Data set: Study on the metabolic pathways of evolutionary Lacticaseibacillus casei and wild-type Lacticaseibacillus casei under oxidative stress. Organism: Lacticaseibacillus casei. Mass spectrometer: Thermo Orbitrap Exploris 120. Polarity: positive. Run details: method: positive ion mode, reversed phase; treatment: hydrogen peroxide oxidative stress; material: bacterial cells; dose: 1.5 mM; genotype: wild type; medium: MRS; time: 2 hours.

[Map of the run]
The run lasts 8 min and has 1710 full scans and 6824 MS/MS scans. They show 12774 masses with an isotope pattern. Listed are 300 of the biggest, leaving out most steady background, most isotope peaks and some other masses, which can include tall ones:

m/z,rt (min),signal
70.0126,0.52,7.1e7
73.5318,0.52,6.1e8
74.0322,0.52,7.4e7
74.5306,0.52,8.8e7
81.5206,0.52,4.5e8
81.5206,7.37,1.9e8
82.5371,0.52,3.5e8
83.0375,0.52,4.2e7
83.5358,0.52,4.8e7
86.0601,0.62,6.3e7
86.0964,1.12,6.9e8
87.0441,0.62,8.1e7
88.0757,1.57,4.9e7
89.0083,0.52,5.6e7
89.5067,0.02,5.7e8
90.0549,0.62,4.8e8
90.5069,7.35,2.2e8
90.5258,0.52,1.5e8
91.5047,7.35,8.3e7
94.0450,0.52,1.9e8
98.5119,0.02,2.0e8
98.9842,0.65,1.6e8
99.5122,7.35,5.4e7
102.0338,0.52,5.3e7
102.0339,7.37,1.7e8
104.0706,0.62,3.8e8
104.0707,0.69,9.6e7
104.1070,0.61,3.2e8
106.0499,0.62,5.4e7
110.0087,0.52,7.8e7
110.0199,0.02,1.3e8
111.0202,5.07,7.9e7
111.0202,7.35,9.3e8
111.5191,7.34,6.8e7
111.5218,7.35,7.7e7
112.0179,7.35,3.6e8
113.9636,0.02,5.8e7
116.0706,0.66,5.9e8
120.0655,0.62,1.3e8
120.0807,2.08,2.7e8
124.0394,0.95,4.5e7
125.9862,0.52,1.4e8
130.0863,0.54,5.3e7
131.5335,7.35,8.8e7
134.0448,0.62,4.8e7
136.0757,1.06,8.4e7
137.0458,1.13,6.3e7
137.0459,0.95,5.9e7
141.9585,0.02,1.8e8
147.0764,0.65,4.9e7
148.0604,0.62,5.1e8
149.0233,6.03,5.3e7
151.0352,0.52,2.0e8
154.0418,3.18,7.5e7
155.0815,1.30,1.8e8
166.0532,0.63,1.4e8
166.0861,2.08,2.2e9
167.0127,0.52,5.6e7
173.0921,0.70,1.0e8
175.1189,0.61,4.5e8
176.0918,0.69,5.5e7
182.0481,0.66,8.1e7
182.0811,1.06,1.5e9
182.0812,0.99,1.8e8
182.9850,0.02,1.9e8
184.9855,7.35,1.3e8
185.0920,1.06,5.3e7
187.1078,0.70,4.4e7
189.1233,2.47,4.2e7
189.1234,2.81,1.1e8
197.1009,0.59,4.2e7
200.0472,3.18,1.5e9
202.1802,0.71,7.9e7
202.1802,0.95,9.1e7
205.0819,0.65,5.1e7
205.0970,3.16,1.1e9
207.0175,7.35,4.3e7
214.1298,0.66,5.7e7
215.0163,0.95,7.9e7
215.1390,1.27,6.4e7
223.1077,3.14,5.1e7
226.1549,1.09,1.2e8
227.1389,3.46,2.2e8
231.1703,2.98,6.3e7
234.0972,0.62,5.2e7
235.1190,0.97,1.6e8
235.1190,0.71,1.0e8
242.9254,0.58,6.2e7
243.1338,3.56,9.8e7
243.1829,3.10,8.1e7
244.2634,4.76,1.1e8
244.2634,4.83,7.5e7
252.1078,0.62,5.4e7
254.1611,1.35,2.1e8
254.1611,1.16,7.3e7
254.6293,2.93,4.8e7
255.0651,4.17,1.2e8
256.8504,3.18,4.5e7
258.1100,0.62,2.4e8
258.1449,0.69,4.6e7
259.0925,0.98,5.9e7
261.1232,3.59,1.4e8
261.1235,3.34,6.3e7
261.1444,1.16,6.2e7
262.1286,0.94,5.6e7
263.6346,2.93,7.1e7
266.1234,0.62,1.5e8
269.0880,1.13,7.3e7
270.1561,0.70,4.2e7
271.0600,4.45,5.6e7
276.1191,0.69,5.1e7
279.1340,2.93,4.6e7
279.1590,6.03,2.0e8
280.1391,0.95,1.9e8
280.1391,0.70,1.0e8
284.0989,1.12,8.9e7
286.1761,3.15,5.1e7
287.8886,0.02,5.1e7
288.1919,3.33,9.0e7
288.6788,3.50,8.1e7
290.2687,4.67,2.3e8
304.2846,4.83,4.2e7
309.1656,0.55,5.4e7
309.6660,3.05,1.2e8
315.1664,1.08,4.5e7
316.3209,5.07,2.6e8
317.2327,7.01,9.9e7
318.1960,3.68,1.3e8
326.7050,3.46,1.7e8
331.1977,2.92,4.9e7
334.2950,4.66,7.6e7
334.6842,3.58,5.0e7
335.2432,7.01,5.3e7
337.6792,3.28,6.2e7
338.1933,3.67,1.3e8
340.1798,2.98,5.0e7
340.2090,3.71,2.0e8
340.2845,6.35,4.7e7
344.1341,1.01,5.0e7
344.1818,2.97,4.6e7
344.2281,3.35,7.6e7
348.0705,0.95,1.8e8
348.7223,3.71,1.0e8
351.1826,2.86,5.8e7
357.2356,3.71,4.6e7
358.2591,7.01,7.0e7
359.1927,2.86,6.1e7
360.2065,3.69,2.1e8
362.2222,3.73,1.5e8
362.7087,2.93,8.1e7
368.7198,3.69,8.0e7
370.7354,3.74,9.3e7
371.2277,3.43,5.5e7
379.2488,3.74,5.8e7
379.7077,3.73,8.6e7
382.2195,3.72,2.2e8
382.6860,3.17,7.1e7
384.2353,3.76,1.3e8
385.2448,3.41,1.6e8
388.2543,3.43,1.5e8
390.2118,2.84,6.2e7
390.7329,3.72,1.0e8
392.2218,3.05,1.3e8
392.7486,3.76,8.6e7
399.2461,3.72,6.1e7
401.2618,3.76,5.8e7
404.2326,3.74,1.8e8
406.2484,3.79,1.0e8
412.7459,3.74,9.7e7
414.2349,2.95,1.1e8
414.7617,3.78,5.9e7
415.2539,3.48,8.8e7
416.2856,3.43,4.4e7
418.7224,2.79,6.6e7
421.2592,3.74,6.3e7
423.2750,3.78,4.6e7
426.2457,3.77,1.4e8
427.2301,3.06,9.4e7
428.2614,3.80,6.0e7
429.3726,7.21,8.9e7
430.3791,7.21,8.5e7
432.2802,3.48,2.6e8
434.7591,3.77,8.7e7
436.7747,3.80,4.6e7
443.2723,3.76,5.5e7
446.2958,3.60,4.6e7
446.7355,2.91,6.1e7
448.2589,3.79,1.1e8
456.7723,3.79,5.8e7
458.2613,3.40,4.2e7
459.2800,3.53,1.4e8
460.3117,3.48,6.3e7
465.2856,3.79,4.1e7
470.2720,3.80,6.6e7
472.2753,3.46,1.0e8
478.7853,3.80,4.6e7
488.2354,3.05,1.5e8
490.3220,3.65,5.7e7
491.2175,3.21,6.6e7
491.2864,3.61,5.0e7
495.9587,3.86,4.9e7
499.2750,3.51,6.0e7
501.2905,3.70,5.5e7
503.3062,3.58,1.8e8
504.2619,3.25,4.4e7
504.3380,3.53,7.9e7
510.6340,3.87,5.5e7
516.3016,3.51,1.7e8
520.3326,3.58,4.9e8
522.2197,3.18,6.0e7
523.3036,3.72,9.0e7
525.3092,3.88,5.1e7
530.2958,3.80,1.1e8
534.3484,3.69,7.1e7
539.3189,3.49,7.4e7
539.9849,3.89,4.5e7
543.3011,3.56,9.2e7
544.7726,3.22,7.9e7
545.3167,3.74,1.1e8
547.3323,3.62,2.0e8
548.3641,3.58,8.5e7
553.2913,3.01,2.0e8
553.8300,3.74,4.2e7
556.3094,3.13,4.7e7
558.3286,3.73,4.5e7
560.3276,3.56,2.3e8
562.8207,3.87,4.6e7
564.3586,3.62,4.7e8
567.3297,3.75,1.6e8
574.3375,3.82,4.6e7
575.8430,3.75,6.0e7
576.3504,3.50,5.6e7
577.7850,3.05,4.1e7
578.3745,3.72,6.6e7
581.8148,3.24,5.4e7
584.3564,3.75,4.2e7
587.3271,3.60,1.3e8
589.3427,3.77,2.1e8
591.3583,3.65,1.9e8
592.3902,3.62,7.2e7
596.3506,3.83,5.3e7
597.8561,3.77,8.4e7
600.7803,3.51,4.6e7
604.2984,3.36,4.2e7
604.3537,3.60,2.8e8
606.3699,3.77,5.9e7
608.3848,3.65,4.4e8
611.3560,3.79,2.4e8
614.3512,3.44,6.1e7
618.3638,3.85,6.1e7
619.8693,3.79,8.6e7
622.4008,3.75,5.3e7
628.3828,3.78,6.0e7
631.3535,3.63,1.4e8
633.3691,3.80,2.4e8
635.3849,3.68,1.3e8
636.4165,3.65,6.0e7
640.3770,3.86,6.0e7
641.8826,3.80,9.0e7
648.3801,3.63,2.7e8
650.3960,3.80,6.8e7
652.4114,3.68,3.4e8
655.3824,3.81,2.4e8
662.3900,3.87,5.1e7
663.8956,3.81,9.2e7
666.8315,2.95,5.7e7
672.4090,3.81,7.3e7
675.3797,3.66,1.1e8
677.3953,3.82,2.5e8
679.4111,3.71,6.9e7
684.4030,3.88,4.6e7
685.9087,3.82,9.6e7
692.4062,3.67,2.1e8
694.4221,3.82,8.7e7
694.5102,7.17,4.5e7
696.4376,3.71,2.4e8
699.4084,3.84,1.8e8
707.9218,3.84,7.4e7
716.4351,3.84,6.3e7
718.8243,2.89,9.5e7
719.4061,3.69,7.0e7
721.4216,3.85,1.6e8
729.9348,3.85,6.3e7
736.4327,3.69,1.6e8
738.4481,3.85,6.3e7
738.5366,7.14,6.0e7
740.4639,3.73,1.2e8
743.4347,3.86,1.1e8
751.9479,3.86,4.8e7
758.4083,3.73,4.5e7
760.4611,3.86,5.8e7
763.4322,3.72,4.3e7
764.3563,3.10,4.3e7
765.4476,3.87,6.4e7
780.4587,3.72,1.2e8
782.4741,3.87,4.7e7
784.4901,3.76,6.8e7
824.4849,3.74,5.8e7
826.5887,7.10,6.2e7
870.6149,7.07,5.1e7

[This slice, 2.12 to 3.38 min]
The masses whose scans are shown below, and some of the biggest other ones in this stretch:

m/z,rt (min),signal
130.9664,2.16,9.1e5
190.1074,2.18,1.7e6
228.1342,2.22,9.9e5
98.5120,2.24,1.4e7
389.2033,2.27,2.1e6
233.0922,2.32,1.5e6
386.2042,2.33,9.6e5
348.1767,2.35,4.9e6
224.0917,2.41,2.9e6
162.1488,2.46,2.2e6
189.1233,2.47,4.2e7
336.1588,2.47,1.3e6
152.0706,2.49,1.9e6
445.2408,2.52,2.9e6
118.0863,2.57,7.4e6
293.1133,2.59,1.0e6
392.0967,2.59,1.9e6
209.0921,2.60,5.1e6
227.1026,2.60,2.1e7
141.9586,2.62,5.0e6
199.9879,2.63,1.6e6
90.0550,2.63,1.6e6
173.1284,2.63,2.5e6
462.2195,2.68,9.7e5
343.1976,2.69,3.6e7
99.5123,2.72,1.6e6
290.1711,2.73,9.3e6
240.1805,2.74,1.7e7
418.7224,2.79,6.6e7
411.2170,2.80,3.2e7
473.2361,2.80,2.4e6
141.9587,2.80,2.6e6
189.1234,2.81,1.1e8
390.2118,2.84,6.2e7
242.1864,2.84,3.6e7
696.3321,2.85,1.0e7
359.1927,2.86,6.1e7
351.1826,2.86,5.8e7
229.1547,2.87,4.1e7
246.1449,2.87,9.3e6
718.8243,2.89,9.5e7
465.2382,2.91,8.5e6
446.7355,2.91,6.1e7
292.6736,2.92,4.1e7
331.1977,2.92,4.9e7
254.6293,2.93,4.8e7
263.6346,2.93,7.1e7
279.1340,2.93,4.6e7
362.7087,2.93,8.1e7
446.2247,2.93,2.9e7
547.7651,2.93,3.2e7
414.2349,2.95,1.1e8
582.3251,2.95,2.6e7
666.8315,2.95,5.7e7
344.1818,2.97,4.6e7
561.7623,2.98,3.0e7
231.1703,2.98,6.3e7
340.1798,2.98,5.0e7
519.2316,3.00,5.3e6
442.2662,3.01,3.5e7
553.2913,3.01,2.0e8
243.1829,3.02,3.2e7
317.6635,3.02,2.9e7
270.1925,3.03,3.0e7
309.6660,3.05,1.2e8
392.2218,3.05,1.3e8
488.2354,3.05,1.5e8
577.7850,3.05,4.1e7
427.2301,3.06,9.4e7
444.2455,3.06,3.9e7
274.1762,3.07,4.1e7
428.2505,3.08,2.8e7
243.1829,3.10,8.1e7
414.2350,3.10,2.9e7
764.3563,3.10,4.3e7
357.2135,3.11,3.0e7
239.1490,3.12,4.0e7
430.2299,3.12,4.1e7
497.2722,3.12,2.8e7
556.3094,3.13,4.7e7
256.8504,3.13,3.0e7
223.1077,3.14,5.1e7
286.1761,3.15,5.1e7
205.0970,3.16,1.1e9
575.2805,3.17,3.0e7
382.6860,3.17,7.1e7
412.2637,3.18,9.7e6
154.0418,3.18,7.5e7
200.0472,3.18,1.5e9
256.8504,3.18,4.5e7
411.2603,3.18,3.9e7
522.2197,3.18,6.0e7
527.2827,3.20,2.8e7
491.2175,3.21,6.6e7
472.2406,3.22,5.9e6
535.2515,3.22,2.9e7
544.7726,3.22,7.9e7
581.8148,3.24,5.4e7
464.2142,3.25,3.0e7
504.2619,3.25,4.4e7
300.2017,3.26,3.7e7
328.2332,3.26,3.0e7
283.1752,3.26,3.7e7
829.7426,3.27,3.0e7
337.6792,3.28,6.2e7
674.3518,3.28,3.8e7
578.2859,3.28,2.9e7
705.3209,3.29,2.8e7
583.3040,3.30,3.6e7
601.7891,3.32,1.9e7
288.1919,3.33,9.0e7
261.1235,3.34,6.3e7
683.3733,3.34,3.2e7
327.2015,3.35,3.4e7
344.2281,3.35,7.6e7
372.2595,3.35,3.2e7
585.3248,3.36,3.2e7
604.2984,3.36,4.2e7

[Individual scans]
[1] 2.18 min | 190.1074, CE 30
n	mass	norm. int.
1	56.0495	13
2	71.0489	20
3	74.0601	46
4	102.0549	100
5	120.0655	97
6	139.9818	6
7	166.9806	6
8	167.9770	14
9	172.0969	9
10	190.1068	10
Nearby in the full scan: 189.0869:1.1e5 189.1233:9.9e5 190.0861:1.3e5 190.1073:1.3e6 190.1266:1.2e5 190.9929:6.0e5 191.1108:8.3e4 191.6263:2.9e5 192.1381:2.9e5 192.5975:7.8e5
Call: Composition C8H16NO4+; not identified further. Likely class: Carboxylic acids and derivatives.
Fragment ions: 190.1068 C8H16NO4+ (precursor) | 172.0969 C8H14NO3+ | 120.0655 C4H10NO3+ | 102.0549 C4H8NO2+ | 74.0601 C3H8NO+ | 71.0489 C4H7O+ | 56.0495 C3H6N+

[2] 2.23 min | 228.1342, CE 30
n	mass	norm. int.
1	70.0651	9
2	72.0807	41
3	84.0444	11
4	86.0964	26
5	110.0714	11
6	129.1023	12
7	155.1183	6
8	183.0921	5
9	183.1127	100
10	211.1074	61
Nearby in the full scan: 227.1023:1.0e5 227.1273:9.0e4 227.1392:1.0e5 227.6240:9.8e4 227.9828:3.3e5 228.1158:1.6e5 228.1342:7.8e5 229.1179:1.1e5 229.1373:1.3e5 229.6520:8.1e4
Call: Composition C10H18N3O3+; not identified further. Likely class: Carboxylic acids and derivatives.
Fragment ions: 211.1074 C10H15N2O3+ | 183.1127 C9H15N2O2+ | 155.1183 C8H15N2O+ | 129.1023 C6H13N2O+ | 110.0714 C5H8N3+ | 86.0964 C5H12N+ | 84.0444 C4H6NO+ | 72.0807 C4H10N+ | 70.0651 C4H8N+

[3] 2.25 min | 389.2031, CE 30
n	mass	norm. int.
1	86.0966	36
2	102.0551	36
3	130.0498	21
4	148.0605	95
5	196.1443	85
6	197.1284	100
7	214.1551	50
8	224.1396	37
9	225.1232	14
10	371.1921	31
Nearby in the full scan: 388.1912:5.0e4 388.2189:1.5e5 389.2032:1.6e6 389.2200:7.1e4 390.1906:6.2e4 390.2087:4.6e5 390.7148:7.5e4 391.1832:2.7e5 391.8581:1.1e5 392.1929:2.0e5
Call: [M+H]+ of C16H28N4O7; a weak lead is Gln-Leu-Glu, CC(C)CC(NC(=O)C(N)CCC(N)=O)C(=O)NC(CCC(=O)O)C(=O)O or something close to it.
Chance of each structure for C16H28N4O7 [M+H]+: Gln-Leu-Glu, CC(C)CC(NC(=O)C(N)CCC(N)=O)C(=O)NC(CCC(=O)O)C(=O)O (0.41) | Gln-Ile-Glu, CCC(C)C(NC(=O)C(N)CCC(N)=O)C(=O)NC(CCC(=O)O)C(=O)O (0.04) | other (0.55)
Fragment ions: 371.1921 C16H27N4O6+ | 225.1232 C11H17N2O3+ | 224.1396 C11H18N3O2+ | 214.1551 C10H20N3O2+ | 197.1284 C10H17N2O2+ | 196.1443 C10H18N3O+ | 148.0605 C5H10NO4+ | 130.0498 C5H8NO3+ | 102.0551 C4H8NO2+ | 86.0966 C5H12N+

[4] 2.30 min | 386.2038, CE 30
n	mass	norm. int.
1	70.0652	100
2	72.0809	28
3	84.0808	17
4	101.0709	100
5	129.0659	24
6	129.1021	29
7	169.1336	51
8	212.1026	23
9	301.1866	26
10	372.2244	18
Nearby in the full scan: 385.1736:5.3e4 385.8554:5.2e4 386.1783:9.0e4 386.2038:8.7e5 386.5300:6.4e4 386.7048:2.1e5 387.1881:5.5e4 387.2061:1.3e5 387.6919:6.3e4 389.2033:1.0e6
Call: Best ion formula, uncertain: C16H28N5O6+. This spectrum alone may not be enough to confirm it.
Chance of each structure for C16H27N5O6 [M+H]+: CC(N)C(=O)NC(C)C(=O)NCC(=O)N1CCCC1C(=O)NC(C)C(=O)O (in silico) (0.11) | other (0.89)
Fragment ions: 301.1866 C13H25N4O4+ | 212.1026 C9H14N3O3+ | 169.1336 C9H17N2O+ | 129.1021 C6H13N2O+ | 129.0659 C5H9N2O2+ | 101.0709 C4H9N2O+ | 84.0808 C5H10N+ | 72.0809 C4H10N+ | 70.0652 C4H8N+

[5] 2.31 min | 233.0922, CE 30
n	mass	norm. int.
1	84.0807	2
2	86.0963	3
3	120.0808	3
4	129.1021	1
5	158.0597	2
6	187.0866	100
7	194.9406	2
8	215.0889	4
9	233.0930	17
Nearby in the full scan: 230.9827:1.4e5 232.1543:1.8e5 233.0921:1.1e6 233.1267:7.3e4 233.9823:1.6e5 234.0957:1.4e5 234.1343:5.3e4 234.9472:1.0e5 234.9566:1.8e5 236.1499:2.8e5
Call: Composition C12H13N2O3+; not identified further.
Fragment ions: 233.0930 C12H13N2O3+ (precursor) | 187.0866 C11H11N2O+

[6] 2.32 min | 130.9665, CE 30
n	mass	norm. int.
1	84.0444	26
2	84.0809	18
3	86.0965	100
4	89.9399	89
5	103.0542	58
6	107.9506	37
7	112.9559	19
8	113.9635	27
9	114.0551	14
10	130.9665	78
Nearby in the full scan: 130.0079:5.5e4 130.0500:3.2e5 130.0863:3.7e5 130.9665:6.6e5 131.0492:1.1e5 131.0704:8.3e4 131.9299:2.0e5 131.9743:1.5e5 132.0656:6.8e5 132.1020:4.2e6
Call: Reads as iron adduct ion (FeC2H5NO2+).

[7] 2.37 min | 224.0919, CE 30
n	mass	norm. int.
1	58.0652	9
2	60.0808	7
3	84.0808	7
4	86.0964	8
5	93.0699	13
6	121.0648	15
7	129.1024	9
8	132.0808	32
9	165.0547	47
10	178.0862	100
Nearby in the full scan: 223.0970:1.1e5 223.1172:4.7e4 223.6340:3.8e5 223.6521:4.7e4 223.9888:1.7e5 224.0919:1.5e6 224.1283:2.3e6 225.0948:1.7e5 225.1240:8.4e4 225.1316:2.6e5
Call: C11H14NO4+; most likely C11H13NO4 as [M+H]+. No structure assigned. Likely class: Carboxylic acids and derivatives.
Fragment ions: 178.0862 C10H12NO2+ | 165.0547 C9H9O3+ | 132.0808 C9H10N+ | 121.0648 C8H9O+ | 93.0699 C7H9+ | 84.0808 C5H10N+ | 60.0808 C3H10N+ | 58.0652 C3H8N+

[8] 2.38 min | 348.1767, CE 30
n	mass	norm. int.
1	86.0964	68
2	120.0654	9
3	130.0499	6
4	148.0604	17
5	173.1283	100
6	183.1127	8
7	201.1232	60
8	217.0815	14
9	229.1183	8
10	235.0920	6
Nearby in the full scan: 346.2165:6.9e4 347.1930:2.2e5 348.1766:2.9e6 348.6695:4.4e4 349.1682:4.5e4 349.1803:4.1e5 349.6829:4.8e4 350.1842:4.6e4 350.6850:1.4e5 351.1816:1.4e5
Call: C14H26N3O7+; most likely C14H25N3O7 as [M+H]+. No structure assigned. Likely class: Polypeptides.
Chance of each structure for C14H25N3O7 [M+H]+: Leu-Ser-Glu, CC(C)CC(N)C(=O)NC(CO)C(=O)NC(CCC(=O)O)C(=O)O (0.17) | other (0.83)
Fragment ions: 235.0920 C8H15N2O6+ | 229.1183 C10H17N2O4+ | 217.0815 C8H13N2O5+ | 201.1232 C9H17N2O3+ | 183.1127 C9H15N2O2+ | 173.1283 C8H17N2O2+ | 148.0604 C5H10NO4+ | 130.0499 C5H8NO3+ | 120.0654 C4H10NO3+ | 86.0964 C5H12N+

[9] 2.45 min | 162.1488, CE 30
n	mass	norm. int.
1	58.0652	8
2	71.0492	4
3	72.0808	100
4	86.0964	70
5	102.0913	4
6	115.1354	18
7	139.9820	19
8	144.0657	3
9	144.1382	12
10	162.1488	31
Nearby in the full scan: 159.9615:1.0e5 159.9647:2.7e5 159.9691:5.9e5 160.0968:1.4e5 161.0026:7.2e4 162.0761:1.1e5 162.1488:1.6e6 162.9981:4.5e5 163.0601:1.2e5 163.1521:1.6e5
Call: Composition C8H20NO2+; not identified further.
Fragment ions: 162.1488 C8H20NO2+ (precursor) | 144.1382 C8H18NO+ | 86.0964 C5H12N+ | 72.0808 C4H10N+ | 58.0652 C3H8N+

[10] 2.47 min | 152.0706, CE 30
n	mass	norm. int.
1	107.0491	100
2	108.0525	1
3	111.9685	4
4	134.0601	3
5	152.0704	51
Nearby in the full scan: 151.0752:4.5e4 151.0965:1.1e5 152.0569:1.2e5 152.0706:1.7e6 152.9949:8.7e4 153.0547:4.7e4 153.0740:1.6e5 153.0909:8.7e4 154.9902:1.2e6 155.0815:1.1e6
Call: Composition C8H10NO2+; not identified further.
Fragment ions: 152.0704 C8H10NO2+ (precursor) | 107.0491 C7H7O+

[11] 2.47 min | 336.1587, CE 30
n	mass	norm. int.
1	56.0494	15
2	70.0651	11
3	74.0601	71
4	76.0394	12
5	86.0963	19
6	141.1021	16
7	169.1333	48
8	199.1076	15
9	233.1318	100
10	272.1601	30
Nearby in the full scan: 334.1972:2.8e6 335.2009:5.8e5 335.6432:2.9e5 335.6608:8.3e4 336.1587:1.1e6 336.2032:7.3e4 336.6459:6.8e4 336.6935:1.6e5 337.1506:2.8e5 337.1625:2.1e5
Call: C13H26N3O5S+; most likely C13H25N3O5S as [M+H]+. No structure assigned. Likely class: Polypeptides.
Chance of each structure for C13H25N3O5S [M+H]+: CC(C)CC(NC(=O)C(N)CCS(C)=O)C(=O)NCC(=O)O (in silico) (0.08) | CCC(C)C(NC(=O)C(N)CCS(C)=O)C(=O)NCC(=O)O (in silico) (0.03) | other (0.89)
Fragment ions: 272.1601 C12H22N3O4+ | 233.1318 C10H21N2O2S+ | 199.1076 C9H15N2O3+ | 169.1333 C9H17N2O+ | 141.1021 C7H13N2O+ | 86.0963 C5H12N+ | 76.0394 C2H6NO2+ | 74.0601 C3H8NO+ | 70.0651 C4H8N+ | 56.0494 C3H6N+

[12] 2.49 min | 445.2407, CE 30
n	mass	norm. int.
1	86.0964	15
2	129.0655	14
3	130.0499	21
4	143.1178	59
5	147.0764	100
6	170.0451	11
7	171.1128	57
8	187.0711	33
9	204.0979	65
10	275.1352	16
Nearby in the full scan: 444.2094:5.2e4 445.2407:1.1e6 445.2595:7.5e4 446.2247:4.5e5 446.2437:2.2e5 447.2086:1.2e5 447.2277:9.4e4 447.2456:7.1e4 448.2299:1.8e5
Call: C18H33N6O7+; most likely C18H32N6O7 as [M+H]+. No structure assigned.
Chance of each structure for C18H32N6O7 [M+H]+: CCC(C)C(NC(=O)CN)C(=O)NC(C)C(=O)NCC(=O)NC(CCC(N)=O)C(=O)O (0.09) | CC(C)CC(NC(=O)CN)C(=O)NC(C)C(=O)NCC(=O)NC(CCC(N)=O)C(=O)O (in silico) (0.03) | other (0.88)
Fragment ions: 275.1352 C10H19N4O5+ | 204.0979 C7H14N3O4+ | 187.0711 C7H11N2O4+ | 171.1128 C8H15N2O2+ | 147.0764 C5H11N2O3+ | 143.1178 C7H15N2O+ | 130.0499 C5H8NO3+ | 129.0655 C5H9N2O2+ | 86.0964 C5H12N+

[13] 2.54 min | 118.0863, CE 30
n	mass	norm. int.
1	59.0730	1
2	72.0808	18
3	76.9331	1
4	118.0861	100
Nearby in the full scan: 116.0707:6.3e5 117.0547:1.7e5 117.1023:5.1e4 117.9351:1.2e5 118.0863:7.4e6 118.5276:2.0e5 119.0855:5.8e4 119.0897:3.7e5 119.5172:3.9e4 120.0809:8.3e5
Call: Composition C5H12NO2+; not identified further. Likely class: Carboxylic acids and derivatives. May be an in-source fragment.
Fragment ions: 118.0861 C5H12NO2+ (precursor) | 72.0808 C4H10N+

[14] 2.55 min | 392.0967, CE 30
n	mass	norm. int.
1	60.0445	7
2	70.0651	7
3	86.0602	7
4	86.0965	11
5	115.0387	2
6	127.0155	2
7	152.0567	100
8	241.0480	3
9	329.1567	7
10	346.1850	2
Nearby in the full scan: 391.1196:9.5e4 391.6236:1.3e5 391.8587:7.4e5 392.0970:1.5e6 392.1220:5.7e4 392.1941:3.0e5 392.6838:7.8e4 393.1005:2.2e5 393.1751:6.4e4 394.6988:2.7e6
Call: C12H19N5O8P+; most likely C12H18N5O8P as [M+H]+. No structure assigned. Likely class: Purine nucleotides.
Chance of each structure for C12H18N5O8P [M+H]+: CCOP(=O)(O)OC1C(CO)OC(n2cnc3c(=O)[nH]c(N)nc32)C1O (0.45) | CCOP(=O)(O)OCC1OC(n2cnc3c(=O)[nH]c(N)nc32)C(O)C1O (in silico) (0.07) | other (0.48)
Fragment ions: 152.0567 C5H6N5O+ | 86.0965 C5H12N+ | 86.0602 C4H8NO+ | 70.0651 C4H8N+ | 60.0445 C2H6NO+

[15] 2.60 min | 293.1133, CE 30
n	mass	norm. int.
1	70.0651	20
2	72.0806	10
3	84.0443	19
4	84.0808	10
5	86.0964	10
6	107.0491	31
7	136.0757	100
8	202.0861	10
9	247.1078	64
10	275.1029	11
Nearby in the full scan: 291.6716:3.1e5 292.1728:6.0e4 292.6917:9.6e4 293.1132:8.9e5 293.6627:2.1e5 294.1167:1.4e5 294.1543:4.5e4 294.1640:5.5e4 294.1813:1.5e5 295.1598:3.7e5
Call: C14H17N2O5+; most likely C14H16N2O5 as [M+H]+. No structure assigned. Likely class: Carboxylic acids and derivatives.
Chance of each structure for C14H16N2O5 [M+H]+: O=C(O)CCC1NC(=O)C(Cc2ccc(O)cc2)NC1=O (in silico) (0.14) | other (0.86)
Fragment ions: 275.1029 C14H15N2O4+ | 247.1078 C13H15N2O3+ | 202.0861 C12H12NO2+ | 136.0757 C8H10NO+ | 107.0491 C7H7O+ | 86.0964 C5H12N+ | 84.0808 C5H10N+ | 84.0443 C4H6NO+ | 72.0806 C4H10N+ | 70.0651 C4H8N+

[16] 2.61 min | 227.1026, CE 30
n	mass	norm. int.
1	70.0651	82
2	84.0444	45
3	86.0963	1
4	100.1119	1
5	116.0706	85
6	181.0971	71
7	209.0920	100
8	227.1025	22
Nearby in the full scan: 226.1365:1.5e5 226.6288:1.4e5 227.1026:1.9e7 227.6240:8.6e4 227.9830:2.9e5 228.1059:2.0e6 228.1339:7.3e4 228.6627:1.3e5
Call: Neutral formula C10H14N2O4 ([M+H]+); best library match PyroGlu-Pro, SMILES O=C1CCC(C(=O)N2CCCC2C(=O)O)N1. (Organic acids and derivatives / Carboxylic acids and derivatives).
Fragment ions: 227.1025 C10H15N2O4+ (precursor) | 209.0920 C10H13N2O3+ | 181.0971 C9H13N2O2+ | 116.0706 C5H10NO2+ | 86.0963 C5H12N+ | 84.0444 C4H6NO+ from *C1CCC(=O)N1 | 70.0651 C4H8N+ pyrrolinium (proline/pyrrolidine immonium)

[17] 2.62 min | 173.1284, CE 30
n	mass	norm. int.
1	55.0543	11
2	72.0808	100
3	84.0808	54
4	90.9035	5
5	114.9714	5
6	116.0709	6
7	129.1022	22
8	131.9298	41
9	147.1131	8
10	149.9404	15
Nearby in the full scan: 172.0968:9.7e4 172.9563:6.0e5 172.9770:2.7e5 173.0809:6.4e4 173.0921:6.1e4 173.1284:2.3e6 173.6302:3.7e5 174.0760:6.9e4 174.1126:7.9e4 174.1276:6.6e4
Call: Composition C8H17N2O2+; not identified further. May be an in-source fragment.
Fragment ions: 147.1131 C6H15N2O2+ | 129.1022 C6H13N2O+ | 116.0709 C5H10NO2+ | 84.0808 C5H10N+ | 72.0808 C4H10N+ | 55.0543 C4H7+

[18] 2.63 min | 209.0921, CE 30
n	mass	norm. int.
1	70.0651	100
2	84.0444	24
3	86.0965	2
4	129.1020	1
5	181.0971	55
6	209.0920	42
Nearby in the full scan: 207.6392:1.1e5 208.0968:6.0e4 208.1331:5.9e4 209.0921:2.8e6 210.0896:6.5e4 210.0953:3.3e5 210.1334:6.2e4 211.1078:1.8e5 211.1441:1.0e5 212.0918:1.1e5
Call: Elutes with scan 16, and the two masses fit one molecule, C10H14N2O4, as [M+H]+ there and [M+H-H2O]+ here. The ion is then C10H13N2O3+.
Fragment ions: 209.0920 C10H13N2O3+ (precursor) | 181.0971 C9H13N2O2+ | 84.0444 C4H6NO+ | 70.0651 C4H8N+

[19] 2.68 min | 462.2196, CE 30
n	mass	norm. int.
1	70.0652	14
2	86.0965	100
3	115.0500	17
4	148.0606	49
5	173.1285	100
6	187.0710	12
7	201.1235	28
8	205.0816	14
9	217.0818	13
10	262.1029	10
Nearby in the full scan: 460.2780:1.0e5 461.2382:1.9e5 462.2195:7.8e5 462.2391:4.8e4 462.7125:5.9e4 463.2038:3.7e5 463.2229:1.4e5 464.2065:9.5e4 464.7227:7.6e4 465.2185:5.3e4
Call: Best ion formula, uncertain: C18H32N5O9+.
Chance of each structure for C18H31N5O9 [M+H]+: CC(C)CC(NC(=O)C(N)CO)C(=O)NCC(=O)NCC(=O)NC(CCC(=O)O)C(=O)O (in silico) (0.06) | CC(C)CC(NC(=O)C(N)CO)C(=O)NC(CC(N)=O)C(=O)NC(CCC(=O)O)C(=O)O (in silico) (0.04) | other (0.90)
Fragment ions: 262.1029 C9H16N3O6+ | 217.0818 C8H13N2O5+ | 205.0816 C7H13N2O5+ | 201.1235 C9H17N2O3+ | 187.0710 C7H11N2O4+ | 173.1285 C8H17N2O2+ | 148.0606 C5H10NO4+ | 115.0500 C4H7N2O2+ | 86.0965 C5H12N+ | 70.0652 C4H8N+

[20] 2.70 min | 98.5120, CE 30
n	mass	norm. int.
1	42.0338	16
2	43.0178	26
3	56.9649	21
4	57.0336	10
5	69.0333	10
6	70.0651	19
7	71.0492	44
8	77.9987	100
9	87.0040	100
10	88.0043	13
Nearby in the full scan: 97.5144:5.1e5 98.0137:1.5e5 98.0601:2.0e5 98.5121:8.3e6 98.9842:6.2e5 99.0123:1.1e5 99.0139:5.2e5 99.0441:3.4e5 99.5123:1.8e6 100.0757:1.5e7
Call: Not annotated.

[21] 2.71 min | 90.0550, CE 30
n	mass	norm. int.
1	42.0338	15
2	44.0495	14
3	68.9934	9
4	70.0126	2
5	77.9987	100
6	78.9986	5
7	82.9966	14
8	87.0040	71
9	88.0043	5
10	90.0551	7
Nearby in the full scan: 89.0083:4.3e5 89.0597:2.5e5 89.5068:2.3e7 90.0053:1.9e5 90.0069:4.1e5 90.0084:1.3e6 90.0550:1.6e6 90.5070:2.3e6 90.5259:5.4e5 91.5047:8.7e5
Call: C3H8NO2+; most likely C3H7NO2 as [M+H]+. No structure assigned. Much of the strong signal is not assigned to this ion. The spectrum may be mixed.

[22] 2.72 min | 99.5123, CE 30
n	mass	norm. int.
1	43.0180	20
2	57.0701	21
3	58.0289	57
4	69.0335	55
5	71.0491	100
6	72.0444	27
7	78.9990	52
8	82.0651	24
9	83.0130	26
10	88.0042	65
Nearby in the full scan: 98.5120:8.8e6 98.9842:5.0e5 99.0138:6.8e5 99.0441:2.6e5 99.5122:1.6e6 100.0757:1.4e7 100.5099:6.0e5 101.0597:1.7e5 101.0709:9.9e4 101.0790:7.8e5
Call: No annotation. The spectrum may be mixed.

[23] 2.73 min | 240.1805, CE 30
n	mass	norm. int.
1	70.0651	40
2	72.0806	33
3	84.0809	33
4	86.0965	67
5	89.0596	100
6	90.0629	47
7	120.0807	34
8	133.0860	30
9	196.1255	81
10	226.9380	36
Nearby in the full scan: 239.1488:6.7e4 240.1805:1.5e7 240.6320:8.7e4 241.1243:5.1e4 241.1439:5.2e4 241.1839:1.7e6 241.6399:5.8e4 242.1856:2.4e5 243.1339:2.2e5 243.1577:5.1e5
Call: Composition C10H26NO5+; not identified further. Likely class: Organooxygen compounds. A better scan would help confirm this.
Fragment ions: 89.0596 C4H9O2+

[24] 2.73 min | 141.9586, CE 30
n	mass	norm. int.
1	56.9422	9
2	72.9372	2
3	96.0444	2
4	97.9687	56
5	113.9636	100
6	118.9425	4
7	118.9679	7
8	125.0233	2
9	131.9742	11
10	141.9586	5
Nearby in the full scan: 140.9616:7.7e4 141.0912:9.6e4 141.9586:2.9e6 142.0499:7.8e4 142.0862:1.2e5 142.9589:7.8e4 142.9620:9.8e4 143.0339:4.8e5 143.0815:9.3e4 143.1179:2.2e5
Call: Reads as inorganic or metal-containing ion.

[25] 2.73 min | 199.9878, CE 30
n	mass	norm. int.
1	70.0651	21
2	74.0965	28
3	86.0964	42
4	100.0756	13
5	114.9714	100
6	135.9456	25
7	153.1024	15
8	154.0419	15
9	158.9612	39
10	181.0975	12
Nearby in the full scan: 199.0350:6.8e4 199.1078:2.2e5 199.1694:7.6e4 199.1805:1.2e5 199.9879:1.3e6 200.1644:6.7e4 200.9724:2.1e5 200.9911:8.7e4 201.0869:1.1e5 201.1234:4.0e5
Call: Reads as metal adduct ion.

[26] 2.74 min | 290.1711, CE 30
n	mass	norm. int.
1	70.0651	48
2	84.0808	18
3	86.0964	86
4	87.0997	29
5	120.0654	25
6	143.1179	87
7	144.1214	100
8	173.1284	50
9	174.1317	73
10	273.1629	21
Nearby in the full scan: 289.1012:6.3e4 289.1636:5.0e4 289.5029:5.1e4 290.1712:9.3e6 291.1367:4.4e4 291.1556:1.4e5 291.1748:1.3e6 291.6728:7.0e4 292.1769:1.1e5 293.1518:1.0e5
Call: C12H24N3O5+; most likely C12H23N3O5 as [M+H]+. No structure assigned. A better scan would help confirm this.
Chance of each structure for C12H23N3O5 [M+H]+: Gly-Thr-Ile, CCC(C)C(NC(=O)C(NC(=O)CN)C(C)O)C(=O)O (0.07) | Ser-Ala-Ile, CCC(C)C(NC(=O)C(C)NC(=O)C(N)CO)C(=O)O (0.04) | Gly-Ile-Thr, CCC(C)C(NC(=O)CN)C(=O)NC(C(=O)O)C(C)O (0.03) | other (0.86)
Fragment ions: 173.1284 C8H17N2O2+ | 143.1179 C7H15N2O+ | 120.0654 C4H10NO3+ | 86.0964 C5H12N+ | 84.0808 C5H10N+ | 70.0651 C4H8N+

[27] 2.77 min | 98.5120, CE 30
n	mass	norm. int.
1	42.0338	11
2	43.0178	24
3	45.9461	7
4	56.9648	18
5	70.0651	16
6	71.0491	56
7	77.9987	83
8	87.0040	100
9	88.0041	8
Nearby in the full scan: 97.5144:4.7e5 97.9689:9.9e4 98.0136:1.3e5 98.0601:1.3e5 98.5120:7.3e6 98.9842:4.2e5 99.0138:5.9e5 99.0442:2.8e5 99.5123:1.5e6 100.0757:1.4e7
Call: Unassigned.

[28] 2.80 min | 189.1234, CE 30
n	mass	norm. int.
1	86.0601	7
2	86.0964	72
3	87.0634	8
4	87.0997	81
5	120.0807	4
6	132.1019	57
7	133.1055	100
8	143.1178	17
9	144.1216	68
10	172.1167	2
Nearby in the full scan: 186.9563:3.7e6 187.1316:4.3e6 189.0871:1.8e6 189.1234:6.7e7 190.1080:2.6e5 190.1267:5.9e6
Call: C8H17N2O3+; most likely C8H16N2O3 as [M+H]+. No structure assigned. Much of the strong signal is not assigned to this ion.

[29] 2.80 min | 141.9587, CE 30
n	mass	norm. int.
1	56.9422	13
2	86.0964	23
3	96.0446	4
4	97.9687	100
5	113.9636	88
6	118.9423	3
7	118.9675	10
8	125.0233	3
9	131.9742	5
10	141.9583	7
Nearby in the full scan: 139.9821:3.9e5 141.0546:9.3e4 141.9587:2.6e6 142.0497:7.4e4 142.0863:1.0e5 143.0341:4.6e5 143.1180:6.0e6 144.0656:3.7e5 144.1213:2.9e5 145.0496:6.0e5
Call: Reads as inorganic or metal-containing ion.

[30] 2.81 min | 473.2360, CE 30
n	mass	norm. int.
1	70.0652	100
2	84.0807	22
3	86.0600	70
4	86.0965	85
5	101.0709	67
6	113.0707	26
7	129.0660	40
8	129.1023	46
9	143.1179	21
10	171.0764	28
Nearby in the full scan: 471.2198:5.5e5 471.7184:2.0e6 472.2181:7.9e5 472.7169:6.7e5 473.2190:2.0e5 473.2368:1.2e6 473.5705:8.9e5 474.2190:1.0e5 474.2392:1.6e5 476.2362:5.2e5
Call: Best ion formula, uncertain: C19H33N6O8+. Another ion of the same compound would help confirm this. The spectrum may be mixed.
Fragment ions: 171.0764 C7H11N2O3+ | 143.1179 C7H15N2O+ | 129.1023 C6H13N2O+ | 129.0660 C5H9N2O2+ | 113.0707 C5H9N2O+ | 101.0709 C4H9N2O+ | 86.0965 C5H12N+ | 86.0600 C4H8NO+ | 84.0807 C5H10N+ | 70.0652 C4H8N+

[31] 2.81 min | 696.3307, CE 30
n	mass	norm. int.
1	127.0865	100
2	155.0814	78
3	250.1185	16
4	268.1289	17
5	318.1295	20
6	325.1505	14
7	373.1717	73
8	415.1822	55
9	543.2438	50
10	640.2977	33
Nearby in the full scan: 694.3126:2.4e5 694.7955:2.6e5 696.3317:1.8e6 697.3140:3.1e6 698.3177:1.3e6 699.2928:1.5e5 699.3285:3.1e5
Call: C29H46N9O11+; most likely C29H45N9O11 as [M+H]+. No structure assigned. A better scan would help confirm this.
Chance of each structure for C29H45N9O11 [M+H]+: CC(NC(=O)CNC(=O)C(CCC(N)=O)NC(=O)C1CCCN1C(=O)CNC(=O)C1CC(O)CN1C(=O)C1CCCN1C(=O)CN)C(=O)O (in silico) (0.15) | other (0.85)
Fragment ions: 415.1822 C17H27N4O8+ | 373.1717 C15H25N4O7+ | 325.1505 C14H21N4O5+ | 318.1295 C12H20N3O7+ | 268.1289 C12H18N3O4+ | 250.1185 C12H16N3O3+ | 155.0814 C7H11N2O2+ | 127.0865 C6H11N2O+

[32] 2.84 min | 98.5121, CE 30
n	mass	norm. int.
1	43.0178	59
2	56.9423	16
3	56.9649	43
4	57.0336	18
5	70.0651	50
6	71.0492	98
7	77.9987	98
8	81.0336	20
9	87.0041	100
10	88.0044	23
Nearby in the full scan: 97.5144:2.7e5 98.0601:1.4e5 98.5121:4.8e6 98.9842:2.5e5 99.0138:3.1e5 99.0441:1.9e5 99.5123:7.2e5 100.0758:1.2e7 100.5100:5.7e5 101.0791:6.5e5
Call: No annotation.

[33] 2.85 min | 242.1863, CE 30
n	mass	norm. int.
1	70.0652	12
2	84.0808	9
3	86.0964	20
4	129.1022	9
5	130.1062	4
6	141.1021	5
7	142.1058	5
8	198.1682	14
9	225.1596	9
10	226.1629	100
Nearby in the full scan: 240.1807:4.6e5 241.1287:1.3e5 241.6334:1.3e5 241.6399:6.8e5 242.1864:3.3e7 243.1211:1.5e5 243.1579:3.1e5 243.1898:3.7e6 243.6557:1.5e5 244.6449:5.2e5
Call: Composition C12H24N3O2+; not identified further. A better scan would help confirm this. Much of the strong signal is not assigned to this ion.

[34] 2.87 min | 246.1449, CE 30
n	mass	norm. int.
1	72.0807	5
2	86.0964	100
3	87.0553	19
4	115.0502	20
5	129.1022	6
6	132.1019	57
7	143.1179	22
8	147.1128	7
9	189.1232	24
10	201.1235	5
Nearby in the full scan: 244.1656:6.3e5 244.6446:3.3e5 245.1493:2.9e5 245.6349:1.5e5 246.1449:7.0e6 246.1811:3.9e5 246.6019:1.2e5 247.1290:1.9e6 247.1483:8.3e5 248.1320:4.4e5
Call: [M+H]+ of C10H19N3O4; a weak lead is Gly-Gly-Leu, CC(C)CC(NC(=O)CNC(=O)CN)C(=O)O or something close to it. Likely class: Carboxylic acids and derivatives.
Fragment ions: 201.1235 C9H17N2O3+ | 189.1232 C8H17N2O3+ | 147.1128 C6H15N2O2+ | 143.1179 C7H15N2O+ | 132.1019 C6H14NO2+ | 129.1022 C6H13N2O+ | 115.0502 C4H7N2O2+ | 87.0553 C3H7N2O+ | 86.0964 C5H12N+ | 72.0807 C4H10N+

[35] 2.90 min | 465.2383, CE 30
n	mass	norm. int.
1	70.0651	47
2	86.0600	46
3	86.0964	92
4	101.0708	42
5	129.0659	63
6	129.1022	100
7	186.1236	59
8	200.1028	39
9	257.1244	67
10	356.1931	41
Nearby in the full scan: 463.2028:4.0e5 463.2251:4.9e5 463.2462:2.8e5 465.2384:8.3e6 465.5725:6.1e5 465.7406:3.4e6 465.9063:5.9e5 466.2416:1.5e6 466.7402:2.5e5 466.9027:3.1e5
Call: Fragments with one fitting formula: 129.1022 C6H13N2O+, 129.0659 C5H9N2O2+, 101.0708 C4H9N2O+, 86.0964 C5H12N+, 86.0600 C4H8NO+, 70.0651 C4H8N+.

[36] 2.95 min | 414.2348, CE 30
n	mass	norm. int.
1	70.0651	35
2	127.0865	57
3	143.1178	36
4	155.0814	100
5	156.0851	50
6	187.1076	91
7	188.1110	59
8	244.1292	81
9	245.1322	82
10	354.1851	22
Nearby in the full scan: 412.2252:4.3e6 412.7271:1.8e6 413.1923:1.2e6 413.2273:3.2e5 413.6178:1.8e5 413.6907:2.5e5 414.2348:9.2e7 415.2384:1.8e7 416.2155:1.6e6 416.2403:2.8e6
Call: [M+H]+ of C18H31N5O6; a weak lead is CC(N)C(=O)NC(C(=O)NCC(=O)N1CCCC1C(=O)NC(C)C(=O)O)C(C)C or something close to it. Likely class: Polypeptides.
Chance of each structure for C18H31N5O6 [M+H]+: CC(N)C(=O)NC(C(=O)NCC(=O)N1CCCC1C(=O)NC(C)C(=O)O)C(C)C (0.28) | other (0.72)
Fragment ions: 244.1292 C10H18N3O4+ | 187.1076 C8H15N2O3+ | 155.0814 C7H11N2O2+ | 143.1178 C7H15N2O+ | 127.0865 C6H11N2O+ | 70.0651 C4H8N+

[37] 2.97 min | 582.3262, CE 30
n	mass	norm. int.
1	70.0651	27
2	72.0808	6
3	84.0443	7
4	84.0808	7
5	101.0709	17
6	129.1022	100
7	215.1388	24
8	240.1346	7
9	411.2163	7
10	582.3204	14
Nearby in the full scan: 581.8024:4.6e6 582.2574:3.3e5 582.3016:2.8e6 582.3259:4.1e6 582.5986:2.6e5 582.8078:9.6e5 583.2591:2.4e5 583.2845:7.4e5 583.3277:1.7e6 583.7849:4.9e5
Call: C26H44N7O8+; most likely C26H43N7O8 as [M+H]+. No structure assigned. The spectrum may be mixed.
Chance of each structure for C26H43N7O8 [M+H]+: CC(C)C(NC(=O)C1CCCN1C(=O)C(CCCCN)NC(=O)C(CCC(N)=O)NC(=O)C1CCC(=O)N1)C(=O)O (in silico) (0.21) | other (0.79)
Fragment ions: 582.3204 C26H44N7O8+ (precursor) | 240.1346 C11H18N3O3+ | 215.1388 C10H19N2O3+ | 129.1022 C6H13N2O+ | 101.0709 C4H9N2O+ | 84.0808 C5H10N+ | 84.0443 C4H6NO+ | 72.0808 C4H10N+ | 70.0651 C4H8N+

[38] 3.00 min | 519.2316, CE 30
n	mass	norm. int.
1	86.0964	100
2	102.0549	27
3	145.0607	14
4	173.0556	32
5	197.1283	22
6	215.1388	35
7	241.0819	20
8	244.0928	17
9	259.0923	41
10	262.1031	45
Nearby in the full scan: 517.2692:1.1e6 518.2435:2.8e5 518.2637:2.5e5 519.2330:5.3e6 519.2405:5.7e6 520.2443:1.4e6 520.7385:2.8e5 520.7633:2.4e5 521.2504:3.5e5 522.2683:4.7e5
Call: C21H35N4O11+; most likely C21H34N4O11 as [M+H]+. No structure assigned. Likely class: Polypeptides. A better scan would help confirm this. The spectrum may be mixed.
Chance of each structure for C21H34N4O11 [M+H]+: CC(C)CC(NC(=O)C(N)CCC(=O)O)C(=O)NC(CCC(=O)O)C(=O)NC(CCC(=O)O)C(=O)O (in silico) (0.12) | other (0.88)
Fragment ions: 262.1031 C9H16N3O6+ | 259.0923 C10H15N2O6+ | 244.0928 C9H14N3O5+ | 241.0819 C10H13N2O5+ | 215.1388 C10H19N2O3+ | 197.1283 C10H17N2O2+ | 173.0556 C6H9N2O4+ | 145.0607 C5H9N2O3+ | 102.0549 C4H8NO2+ | 86.0964 C5H12N+

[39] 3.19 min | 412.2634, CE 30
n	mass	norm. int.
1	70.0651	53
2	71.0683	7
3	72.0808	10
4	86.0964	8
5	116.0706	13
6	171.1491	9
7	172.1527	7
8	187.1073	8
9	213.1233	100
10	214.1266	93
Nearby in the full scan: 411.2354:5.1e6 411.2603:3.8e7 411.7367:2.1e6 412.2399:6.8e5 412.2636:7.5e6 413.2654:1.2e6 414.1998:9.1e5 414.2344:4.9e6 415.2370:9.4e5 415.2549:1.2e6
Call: Likely CC(C)C(N)C(=O)NC(C(=O)N1CCCC1C(=O)N1CCCC1C(=O)O)C(C)C or a close isomer (C20H34N4O5, [M+H]+). Likely class: Polypeptides. What was isolated is the M+1 isotope of that ion.

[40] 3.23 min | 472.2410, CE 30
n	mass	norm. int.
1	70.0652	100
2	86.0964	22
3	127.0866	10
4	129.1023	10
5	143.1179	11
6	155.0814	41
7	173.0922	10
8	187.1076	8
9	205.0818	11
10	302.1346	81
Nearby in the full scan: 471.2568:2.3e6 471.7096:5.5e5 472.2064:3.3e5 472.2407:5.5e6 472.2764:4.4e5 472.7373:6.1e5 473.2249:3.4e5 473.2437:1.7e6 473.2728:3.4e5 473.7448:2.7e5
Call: Fragments with one fitting formula: 173.0922 C7H13N2O3+, 155.0814 C7H11N2O2+, 143.1179 C7H15N2O+, 129.1023 C6H13N2O+, 127.0866 C6H11N2O+, 86.0964 C5H12N+, 70.0652 C4H8N+. Formula candidates: C20H34N5O8+ 0.09.

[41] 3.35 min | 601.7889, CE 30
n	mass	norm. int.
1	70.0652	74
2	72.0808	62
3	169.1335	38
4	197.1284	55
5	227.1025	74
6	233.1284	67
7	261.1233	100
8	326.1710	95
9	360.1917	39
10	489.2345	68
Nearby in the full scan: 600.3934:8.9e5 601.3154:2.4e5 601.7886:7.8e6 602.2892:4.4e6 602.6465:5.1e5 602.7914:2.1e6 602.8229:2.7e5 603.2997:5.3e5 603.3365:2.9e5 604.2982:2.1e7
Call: Fragments with one fitting formula: 169.1335 C9H17N2O+, 72.0808 C4H10N+, 70.0652 C4H8N+.

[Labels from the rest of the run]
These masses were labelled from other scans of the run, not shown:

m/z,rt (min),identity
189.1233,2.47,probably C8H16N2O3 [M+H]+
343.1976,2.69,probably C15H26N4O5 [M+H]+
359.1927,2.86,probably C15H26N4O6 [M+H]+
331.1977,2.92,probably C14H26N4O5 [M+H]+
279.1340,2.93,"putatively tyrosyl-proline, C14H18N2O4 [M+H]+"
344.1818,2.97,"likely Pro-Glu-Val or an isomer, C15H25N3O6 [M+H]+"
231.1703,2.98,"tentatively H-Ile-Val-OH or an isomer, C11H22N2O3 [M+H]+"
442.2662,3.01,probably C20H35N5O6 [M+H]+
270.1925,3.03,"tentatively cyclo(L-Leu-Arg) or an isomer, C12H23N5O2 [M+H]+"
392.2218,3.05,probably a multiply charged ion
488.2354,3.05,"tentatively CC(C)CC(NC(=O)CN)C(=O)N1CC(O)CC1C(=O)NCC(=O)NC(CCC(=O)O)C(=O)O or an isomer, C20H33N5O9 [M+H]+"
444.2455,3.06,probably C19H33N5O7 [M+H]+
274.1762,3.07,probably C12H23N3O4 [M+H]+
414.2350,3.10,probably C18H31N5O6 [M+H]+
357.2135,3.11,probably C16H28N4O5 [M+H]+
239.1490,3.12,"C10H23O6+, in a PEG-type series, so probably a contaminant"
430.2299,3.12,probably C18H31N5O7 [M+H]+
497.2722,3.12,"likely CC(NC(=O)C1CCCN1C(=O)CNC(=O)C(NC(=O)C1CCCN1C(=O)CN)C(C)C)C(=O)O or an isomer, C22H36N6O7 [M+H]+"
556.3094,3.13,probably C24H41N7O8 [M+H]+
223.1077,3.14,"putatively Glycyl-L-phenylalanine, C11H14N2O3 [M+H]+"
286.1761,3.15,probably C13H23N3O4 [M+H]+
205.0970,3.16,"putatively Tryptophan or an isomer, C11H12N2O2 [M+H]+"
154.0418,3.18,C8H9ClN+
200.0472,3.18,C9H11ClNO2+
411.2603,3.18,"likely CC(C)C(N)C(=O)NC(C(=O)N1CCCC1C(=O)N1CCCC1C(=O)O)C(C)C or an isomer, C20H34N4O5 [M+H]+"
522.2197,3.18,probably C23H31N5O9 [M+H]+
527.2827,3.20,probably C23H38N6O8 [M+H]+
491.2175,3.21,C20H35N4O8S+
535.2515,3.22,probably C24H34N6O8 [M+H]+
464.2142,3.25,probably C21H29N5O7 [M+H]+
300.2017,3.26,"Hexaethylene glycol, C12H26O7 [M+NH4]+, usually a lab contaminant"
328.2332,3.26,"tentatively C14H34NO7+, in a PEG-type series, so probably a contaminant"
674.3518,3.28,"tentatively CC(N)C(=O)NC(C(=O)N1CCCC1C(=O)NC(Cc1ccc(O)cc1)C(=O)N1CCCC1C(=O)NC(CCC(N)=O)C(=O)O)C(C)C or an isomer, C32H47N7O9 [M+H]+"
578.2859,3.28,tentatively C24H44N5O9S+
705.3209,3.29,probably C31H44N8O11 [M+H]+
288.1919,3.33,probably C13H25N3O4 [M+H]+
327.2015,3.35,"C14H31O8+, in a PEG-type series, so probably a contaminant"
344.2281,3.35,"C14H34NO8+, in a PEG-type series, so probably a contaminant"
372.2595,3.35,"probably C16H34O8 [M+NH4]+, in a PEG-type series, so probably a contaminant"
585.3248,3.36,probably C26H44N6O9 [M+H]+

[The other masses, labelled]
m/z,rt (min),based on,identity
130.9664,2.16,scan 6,probably an iron adduct ion
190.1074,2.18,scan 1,C8H16NO4+
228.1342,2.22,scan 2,C10H18N3O3+
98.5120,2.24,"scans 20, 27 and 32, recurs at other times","unknown (perhaps background, or a peak's tail)"
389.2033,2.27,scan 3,"tentatively Gln-Leu-Glu or an isomer, C16H28N4O7 [M+H]+"
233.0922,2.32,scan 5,C12H13N2O3+
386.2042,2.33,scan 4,tentatively C16H28N5O6+
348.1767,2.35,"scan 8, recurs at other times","probably C14H25N3O7 [M+H]+ (perhaps background, or a peak's tail)"
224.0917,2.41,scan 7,probably C11H13NO4 [M+H]+
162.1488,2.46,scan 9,C8H20NO2+
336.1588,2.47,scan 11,probably C13H25N3O5S [M+H]+
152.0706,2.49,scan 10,C8H10NO2+
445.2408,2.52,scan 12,probably C18H32N6O7 [M+H]+
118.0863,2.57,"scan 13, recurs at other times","C5H12NO2+ (perhaps background, or a peak's tail)"
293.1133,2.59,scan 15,probably C14H16N2O5 [M+H]+
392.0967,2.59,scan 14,probably C12H18N5O8P [M+H]+
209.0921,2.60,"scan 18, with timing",probably [M+H-H2O]+ of the molecule that gives 227.1026 (putatively PyroGlu-Pro)
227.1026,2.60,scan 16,"putatively PyroGlu-Pro, C10H14N2O4 [M+H]+"
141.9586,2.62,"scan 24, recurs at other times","probably an inorganic or metal-containing ion (perhaps background, or a peak's tail)"
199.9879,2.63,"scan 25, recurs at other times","probably a metal adduct ion (perhaps background, or a peak's tail)"
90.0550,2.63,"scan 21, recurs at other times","probably C3H7NO2 [M+H]+ (the spectrum may be mixed) (perhaps background, or a peak's tail)"
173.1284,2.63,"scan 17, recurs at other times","C8H17N2O2+ (perhaps background, or a peak's tail)"
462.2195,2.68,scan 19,tentatively C18H32N5O9+
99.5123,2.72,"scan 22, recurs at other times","unknown (perhaps background, or a peak's tail)"
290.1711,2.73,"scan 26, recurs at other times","probably C12H23N3O5 [M+H]+ (perhaps background, or a peak's tail)"
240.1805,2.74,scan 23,probably C10H26NO5+
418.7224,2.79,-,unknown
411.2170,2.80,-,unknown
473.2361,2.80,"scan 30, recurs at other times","tentatively C19H33N6O8+ (the spectrum may be mixed) (perhaps background, or a peak's tail)"
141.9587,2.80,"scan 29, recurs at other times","probably an inorganic or metal-containing ion (perhaps background, or a peak's tail)"
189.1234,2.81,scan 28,probably C8H16N2O3 [M+H]+ (the spectrum may be mixed)
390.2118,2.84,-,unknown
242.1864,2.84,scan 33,probably C12H24N3O2+ (the spectrum may be mixed)
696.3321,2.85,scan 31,probably C29H45N9O11 [M+H]+
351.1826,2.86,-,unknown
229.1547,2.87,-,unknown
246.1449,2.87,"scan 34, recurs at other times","tentatively Gly-Gly-Leu or an isomer, C10H19N3O4 [M+H]+ (perhaps background, or a peak's tail)"
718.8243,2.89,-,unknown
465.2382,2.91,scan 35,unknown
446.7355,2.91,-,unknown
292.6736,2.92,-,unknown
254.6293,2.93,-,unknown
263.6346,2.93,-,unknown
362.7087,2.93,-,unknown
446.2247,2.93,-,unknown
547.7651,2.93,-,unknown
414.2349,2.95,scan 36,"tentatively CC(N)C(=O)NC(C(=O)NCC(=O)N1CCCC1C(=O)NC(C)C(=O)O)C(C)C or an isomer, C18H31N5O6 [M+H]+"
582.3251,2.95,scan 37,probably C26H43N7O8 [M+H]+ (the spectrum may be mixed)
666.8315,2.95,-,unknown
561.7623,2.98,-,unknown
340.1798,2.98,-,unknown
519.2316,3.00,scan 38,probably C21H34N4O11 [M+H]+ (the spectrum may be mixed)
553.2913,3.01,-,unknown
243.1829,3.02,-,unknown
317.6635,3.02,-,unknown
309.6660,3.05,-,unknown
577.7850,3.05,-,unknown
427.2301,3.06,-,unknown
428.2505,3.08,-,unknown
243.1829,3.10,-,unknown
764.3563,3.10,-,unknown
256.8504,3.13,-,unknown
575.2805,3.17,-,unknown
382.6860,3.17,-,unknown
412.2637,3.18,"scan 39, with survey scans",probably an isotope peak of 411.2603
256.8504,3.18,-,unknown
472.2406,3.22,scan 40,unknown
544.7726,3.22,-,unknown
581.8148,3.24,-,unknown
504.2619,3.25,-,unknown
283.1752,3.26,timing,"probably [M+H]+ of the molecule that gives 300.2017 (Hexaethylene glycol), usually a lab contaminant"
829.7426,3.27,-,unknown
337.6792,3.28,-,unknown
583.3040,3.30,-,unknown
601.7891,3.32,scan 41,unknown
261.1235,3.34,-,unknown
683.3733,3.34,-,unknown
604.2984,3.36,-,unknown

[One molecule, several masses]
- At 2.60 min, 2 masses probably come from one molecule, putatively PyroGlu-Pro (C10H14N2O4): 227.1026 [M+H]+ and 209.0921 [M+H-H2O]+.
- At 3.26 min, 2 masses probably come from one molecule, Hexaethylene glycol (C12H26O7), usually a lab contaminant: 300.2017 [M+NH4]+ and 283.1752 [M+H]+.